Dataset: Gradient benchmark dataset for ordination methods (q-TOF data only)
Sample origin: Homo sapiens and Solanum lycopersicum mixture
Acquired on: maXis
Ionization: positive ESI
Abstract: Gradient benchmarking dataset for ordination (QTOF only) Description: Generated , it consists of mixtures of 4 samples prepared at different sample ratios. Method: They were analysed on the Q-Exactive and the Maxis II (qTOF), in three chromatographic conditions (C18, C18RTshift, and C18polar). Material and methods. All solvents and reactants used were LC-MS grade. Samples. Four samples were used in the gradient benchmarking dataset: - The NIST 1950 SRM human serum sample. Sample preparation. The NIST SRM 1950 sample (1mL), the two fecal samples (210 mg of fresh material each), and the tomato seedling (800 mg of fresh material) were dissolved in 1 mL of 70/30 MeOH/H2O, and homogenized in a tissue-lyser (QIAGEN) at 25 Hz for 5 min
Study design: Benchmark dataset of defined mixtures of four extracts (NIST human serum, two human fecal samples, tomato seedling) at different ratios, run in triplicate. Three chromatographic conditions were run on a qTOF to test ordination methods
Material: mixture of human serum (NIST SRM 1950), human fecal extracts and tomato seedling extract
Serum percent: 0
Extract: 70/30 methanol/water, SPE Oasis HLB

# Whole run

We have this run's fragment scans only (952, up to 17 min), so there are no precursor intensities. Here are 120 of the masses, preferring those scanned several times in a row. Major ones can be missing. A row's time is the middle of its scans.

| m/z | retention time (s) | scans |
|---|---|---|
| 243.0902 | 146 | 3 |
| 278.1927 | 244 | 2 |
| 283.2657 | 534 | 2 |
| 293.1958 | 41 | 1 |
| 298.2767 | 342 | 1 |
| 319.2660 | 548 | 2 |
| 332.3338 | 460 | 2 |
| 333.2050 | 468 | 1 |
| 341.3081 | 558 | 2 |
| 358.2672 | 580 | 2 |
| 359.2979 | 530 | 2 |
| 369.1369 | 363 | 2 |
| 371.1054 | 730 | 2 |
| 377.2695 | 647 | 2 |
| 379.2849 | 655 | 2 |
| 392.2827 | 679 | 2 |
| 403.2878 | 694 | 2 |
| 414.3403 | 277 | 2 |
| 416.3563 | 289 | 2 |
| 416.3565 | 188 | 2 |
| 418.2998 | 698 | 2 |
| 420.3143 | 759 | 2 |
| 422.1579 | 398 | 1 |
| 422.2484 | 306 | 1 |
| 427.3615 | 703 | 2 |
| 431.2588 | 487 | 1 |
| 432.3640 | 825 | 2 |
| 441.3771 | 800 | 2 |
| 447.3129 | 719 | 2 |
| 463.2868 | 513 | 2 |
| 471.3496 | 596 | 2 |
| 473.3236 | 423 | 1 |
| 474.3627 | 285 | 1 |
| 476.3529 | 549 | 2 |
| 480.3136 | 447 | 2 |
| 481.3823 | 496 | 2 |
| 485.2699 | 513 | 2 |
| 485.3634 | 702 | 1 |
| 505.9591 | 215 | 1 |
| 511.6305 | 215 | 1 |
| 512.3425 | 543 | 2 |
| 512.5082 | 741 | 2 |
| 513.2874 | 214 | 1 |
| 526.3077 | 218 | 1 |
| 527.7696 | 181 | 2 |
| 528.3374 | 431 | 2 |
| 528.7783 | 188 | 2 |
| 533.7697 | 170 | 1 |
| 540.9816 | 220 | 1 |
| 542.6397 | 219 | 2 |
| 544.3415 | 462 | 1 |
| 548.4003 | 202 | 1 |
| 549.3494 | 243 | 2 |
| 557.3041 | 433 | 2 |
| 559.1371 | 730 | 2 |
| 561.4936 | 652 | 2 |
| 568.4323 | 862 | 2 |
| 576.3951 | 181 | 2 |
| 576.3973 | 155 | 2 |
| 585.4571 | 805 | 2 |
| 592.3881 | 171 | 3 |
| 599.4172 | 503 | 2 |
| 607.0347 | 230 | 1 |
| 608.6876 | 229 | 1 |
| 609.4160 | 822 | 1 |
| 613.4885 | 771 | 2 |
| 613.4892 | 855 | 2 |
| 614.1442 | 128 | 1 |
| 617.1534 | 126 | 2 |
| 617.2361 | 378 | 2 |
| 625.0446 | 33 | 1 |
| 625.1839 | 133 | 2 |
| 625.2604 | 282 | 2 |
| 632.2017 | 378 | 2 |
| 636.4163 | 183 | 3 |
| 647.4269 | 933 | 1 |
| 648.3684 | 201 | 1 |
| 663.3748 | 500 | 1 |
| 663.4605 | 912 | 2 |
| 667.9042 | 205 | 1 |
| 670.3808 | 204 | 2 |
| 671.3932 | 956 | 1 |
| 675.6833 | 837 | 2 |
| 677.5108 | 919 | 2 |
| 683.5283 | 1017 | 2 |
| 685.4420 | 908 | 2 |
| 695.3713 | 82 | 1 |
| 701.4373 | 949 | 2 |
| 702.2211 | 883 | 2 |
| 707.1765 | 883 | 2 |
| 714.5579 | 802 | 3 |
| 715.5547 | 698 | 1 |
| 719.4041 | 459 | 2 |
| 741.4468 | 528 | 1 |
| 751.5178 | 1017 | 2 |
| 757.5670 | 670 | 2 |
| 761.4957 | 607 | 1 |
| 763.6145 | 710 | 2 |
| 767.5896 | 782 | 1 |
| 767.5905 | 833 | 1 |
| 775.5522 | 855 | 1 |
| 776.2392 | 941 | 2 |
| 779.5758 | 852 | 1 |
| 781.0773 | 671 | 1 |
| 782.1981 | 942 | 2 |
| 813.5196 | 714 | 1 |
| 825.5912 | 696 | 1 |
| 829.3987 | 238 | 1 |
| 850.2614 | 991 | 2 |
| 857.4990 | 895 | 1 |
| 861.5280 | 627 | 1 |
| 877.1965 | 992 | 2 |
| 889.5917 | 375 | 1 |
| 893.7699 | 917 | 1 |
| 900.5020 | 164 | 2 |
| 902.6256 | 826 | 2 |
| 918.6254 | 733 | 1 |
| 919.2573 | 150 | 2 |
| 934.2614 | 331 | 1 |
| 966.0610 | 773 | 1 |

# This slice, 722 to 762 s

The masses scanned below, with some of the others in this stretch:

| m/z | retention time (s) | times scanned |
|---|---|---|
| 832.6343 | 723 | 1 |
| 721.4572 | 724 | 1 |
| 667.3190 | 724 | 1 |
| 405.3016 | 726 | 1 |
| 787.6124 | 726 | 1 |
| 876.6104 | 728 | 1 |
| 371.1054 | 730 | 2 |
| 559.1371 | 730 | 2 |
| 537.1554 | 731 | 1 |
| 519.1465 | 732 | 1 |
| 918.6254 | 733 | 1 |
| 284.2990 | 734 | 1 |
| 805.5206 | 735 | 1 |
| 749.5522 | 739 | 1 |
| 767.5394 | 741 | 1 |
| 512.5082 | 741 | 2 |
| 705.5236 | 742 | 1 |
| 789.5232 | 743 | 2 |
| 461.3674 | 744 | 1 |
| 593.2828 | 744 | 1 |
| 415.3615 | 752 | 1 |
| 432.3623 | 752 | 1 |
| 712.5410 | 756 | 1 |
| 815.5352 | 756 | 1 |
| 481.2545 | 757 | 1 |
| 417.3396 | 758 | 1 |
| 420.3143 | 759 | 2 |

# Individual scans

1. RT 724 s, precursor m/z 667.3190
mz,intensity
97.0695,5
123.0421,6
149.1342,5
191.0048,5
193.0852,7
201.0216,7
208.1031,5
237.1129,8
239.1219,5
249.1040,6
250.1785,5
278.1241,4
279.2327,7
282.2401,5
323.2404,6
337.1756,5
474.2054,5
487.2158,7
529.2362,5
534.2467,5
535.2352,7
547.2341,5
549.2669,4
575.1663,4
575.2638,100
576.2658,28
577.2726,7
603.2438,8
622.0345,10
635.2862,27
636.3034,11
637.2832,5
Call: Tentative composition C38H43N4O7+.
Peak assignments: 193.0852 C11H13O3+; 278.1241 C11H20NO7+; 279.2327 C18H31O2+; 337.1756 C17H25N2O5+; 474.2054 C32H28NO3+; 487.2158 C36H27N2+; 529.2362 C36H33O4+; 547.2341 C33H31N4O4+; 575.2638 C35H35N4O4+ loss of C3H8O3; 635.2862 C37H39N4O6+ loss of CH4O

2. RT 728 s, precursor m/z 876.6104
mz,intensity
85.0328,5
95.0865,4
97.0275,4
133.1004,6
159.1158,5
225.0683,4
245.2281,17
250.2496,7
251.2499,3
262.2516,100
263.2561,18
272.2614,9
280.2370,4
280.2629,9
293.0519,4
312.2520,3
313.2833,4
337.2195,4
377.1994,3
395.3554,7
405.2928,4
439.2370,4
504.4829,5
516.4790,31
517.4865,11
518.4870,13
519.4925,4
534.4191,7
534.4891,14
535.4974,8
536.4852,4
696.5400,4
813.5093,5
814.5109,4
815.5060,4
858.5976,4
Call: The ion is C46H86NO14+. A better scan would help confirm this.

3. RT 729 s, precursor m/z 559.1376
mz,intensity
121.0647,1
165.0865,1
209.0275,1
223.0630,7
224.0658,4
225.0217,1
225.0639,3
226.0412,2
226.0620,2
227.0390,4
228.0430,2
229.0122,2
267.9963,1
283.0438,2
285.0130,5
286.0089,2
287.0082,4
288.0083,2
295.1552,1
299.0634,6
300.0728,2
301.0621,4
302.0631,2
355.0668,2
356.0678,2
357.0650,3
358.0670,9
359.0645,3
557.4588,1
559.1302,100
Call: Reads as siloxane background ion.

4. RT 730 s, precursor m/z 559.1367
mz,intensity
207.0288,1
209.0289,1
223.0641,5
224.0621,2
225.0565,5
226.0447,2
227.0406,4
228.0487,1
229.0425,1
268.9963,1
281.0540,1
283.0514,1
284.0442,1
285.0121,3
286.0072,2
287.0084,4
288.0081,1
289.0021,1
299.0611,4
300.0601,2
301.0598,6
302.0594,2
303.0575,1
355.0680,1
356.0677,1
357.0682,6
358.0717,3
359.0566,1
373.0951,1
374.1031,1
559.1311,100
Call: Reads as siloxane background ion. A better scan would help confirm this.

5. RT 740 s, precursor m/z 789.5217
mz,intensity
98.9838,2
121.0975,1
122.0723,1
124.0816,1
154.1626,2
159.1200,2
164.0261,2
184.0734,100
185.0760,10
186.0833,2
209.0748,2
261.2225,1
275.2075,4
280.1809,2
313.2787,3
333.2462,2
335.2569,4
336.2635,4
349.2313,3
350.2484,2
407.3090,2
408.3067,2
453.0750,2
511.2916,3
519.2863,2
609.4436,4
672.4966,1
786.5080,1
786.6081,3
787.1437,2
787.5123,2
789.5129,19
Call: Tentative composition C42H75N2NaO8P+. Another ion of the same compound would help confirm this.

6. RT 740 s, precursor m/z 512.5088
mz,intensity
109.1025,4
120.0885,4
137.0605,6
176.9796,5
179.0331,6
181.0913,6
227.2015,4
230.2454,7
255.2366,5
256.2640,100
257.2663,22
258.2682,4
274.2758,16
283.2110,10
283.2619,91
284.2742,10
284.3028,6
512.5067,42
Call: The ion is C32H66NO3+. A better scan would help confirm this.

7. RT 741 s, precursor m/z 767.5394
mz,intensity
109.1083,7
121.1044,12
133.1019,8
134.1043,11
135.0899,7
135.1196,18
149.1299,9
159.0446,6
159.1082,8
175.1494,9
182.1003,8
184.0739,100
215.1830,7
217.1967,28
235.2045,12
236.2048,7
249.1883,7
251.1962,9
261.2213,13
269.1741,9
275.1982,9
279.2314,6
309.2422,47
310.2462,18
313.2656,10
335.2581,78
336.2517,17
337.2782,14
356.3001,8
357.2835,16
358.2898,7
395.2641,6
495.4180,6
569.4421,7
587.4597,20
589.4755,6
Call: Tentative composition C42H76N2O8P+. A better scan would help confirm this.
Peak assignments: 133.1019 C10H13+; 159.0446 C10H7O2+; 184.0739 C5H15NO4P+; 251.1962 C11H27N2O4+; 261.2213 C18H29O+; 269.1741 C15H25O4+; 279.2314 C18H31O2+; 309.2422 C19H33O3+; 335.2581 C21H35O3+; 495.4180 C27H60O5P+; 587.4597 C37H64O3P+; 589.4755 C37H66O3P+

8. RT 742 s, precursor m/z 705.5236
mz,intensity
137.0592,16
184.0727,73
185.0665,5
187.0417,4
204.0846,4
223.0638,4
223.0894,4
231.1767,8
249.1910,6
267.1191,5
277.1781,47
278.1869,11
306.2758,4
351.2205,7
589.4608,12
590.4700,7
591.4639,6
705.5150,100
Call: Tentative composition C37H74N2O8P+.
Peak assignments: 137.0592 C8H9O2+; 184.0727 C5H15NO4P+; 278.1869 C17H26O3+•; 589.4608 C33H66O6P+; 590.4700 C36H65NO3P+; 591.4639 C35H64N2O3P+; 705.5150 C37H74N2O8P+ (precursor)

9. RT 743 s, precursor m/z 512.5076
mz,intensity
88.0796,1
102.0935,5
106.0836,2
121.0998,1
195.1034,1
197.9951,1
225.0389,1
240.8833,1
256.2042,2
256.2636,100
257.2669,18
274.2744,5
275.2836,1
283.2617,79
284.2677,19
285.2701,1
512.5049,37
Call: The ion is C32H66NO3+. A better scan would help confirm this.

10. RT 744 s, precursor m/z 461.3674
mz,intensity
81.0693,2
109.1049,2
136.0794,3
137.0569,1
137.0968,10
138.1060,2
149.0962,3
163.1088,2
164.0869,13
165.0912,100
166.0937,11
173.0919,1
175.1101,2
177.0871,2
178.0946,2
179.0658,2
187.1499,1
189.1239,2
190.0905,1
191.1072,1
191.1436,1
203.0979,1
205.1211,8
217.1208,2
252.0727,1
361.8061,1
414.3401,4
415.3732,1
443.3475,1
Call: Tentative composition C29H49O4+. Another ion of the same compound would help confirm this.
Peak assignments: 137.0968 C9H13O+; 165.0912 C10H13O2+

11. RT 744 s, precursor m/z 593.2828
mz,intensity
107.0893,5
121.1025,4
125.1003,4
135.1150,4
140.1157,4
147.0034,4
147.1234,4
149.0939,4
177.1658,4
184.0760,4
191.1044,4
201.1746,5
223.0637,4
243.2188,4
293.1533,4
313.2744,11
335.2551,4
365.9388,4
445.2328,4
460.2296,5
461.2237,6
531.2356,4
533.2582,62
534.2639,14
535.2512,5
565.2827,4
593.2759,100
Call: No confident match or formula.

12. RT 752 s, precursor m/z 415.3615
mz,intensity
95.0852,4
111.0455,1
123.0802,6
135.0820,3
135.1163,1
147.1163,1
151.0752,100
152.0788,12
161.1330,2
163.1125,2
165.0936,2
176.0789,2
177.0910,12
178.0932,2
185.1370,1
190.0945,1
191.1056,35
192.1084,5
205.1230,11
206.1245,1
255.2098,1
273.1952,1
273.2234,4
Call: Tentative composition C28H47O2+.
Ranked candidates for C28H46O2 [M+H]+: CC(C)=CCCC(C)CCCC(C)CCCC1(C)CCc2cc(O)c(C)c(C)c2O1: 25%; CC(C)=CCCC(C)CCCC(C)CCCC1(C)CCc2c(C)c(O)cc(C)c2O1: 13%; not listed: 62%
Peak assignments: 123.0802 C8H11O+; 151.0752 C9H11O2+; 177.0910 C11H13O2+; 205.1230 C13H17O2+

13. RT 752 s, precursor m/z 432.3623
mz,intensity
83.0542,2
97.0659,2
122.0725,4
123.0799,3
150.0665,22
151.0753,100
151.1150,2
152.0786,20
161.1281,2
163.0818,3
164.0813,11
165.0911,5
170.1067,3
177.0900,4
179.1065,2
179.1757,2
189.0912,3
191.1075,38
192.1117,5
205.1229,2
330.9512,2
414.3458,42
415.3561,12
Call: Small ions: 165.0911 C10H13O2+, 164.0813 C8H10N3O+, 151.0753 C9H11O2+.

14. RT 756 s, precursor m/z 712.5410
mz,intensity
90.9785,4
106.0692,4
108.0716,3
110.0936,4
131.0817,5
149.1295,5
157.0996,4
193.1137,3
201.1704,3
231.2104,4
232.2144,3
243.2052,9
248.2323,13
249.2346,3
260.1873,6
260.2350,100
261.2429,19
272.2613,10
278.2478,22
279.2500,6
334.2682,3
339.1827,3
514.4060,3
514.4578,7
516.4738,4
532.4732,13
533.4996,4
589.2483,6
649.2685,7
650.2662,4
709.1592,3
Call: Tentatively the lipid HexCer 34:3;O3 (C40H73NO9, [M+H]+). A better scan would help confirm this.
Peak assignments: 261.2429 C15H33O3+; 278.2478 C18H32NO+; 532.4732 C34H62NO3+

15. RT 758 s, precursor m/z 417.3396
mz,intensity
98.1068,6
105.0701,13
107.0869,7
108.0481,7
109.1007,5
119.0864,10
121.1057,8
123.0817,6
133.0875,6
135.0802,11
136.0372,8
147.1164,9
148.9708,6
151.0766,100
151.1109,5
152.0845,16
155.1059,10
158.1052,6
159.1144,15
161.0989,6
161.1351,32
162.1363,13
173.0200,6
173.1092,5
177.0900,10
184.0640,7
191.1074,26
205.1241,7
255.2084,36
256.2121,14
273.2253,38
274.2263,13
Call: Tentative composition C27H45O3+. The call may need more than this one scan.

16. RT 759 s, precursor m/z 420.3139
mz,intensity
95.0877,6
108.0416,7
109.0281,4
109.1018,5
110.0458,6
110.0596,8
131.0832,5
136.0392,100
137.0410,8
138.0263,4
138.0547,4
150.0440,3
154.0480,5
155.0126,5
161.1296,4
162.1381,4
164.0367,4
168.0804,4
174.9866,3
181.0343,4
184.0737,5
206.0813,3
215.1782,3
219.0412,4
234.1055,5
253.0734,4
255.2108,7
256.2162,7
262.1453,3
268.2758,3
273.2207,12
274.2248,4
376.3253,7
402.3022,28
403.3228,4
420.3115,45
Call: Likely 2-hydroxy-5-(octadecanoylamino)benzoic acid, CCCCCCCCCCCCCCCCCC(=O)Nc1ccc(O)c(C(=O)O)c1 or a close isomer (C25H41NO4, [M+H]+). Class: Benzene and substituted derivatives.
Peak assignments: 109.1018 C8H13+; 110.0596 C6H8NO+; 136.0392 C7H6NO2+; 138.0547 C7H8NO2+; 255.2108 C19H27+; 273.2207 C19H29O+; 420.3115 C25H42NO4+ (precursor)

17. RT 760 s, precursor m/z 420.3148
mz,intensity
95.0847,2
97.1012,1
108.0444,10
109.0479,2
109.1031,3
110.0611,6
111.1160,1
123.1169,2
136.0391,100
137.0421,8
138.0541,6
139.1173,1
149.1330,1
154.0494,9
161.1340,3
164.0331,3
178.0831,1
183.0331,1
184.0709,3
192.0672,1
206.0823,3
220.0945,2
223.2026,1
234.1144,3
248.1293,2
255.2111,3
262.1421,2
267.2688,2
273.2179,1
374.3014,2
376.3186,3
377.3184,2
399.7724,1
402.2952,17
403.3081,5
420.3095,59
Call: Ion C25H42NO4+, likely [M+H]+ of C25H41NO4; structure open. A better scan would help confirm this.
Peak assignments: 108.0444 C6H6NO+; 136.0391 C7H6NO2+; 138.0541 C7H8NO2+; 154.0494 C7H8NO3+; 420.3095 C25H42NO4+ (precursor)

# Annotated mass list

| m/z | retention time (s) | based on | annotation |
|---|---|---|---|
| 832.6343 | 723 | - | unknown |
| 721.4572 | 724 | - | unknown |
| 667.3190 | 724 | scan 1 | tentatively C38H43N4O7+ |
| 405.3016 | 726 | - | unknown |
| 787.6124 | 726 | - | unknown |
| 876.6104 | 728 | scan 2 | probably C46H86NO14+ |
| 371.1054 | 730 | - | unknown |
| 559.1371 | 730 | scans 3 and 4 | probably a siloxane background ion |
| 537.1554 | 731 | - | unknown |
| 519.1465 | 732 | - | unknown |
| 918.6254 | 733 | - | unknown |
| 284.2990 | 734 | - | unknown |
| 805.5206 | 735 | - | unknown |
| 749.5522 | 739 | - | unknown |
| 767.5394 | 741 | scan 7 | tentatively C42H76N2O8P+ |
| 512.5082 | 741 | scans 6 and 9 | probably C32H66NO3+ |
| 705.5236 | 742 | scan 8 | tentatively C37H74N2O8P+ |
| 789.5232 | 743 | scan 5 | tentatively C42H75N2NaO8P+ |
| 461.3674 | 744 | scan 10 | tentatively C29H49O4+ |
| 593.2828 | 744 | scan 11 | unknown |
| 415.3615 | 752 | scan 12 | tentatively C28H47O2+ |
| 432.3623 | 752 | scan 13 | unknown |
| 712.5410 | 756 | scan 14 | tentatively HexCer 34:3;O3, C40H73NO9 [M+H]+ |
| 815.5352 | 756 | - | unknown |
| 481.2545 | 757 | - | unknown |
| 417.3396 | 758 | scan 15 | tentatively C27H45O3+ |
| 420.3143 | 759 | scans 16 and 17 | likely 2-hydroxy-5-(octadecanoylamino)benzoic acid or an isomer, C25H41NO4 [M+H]+ |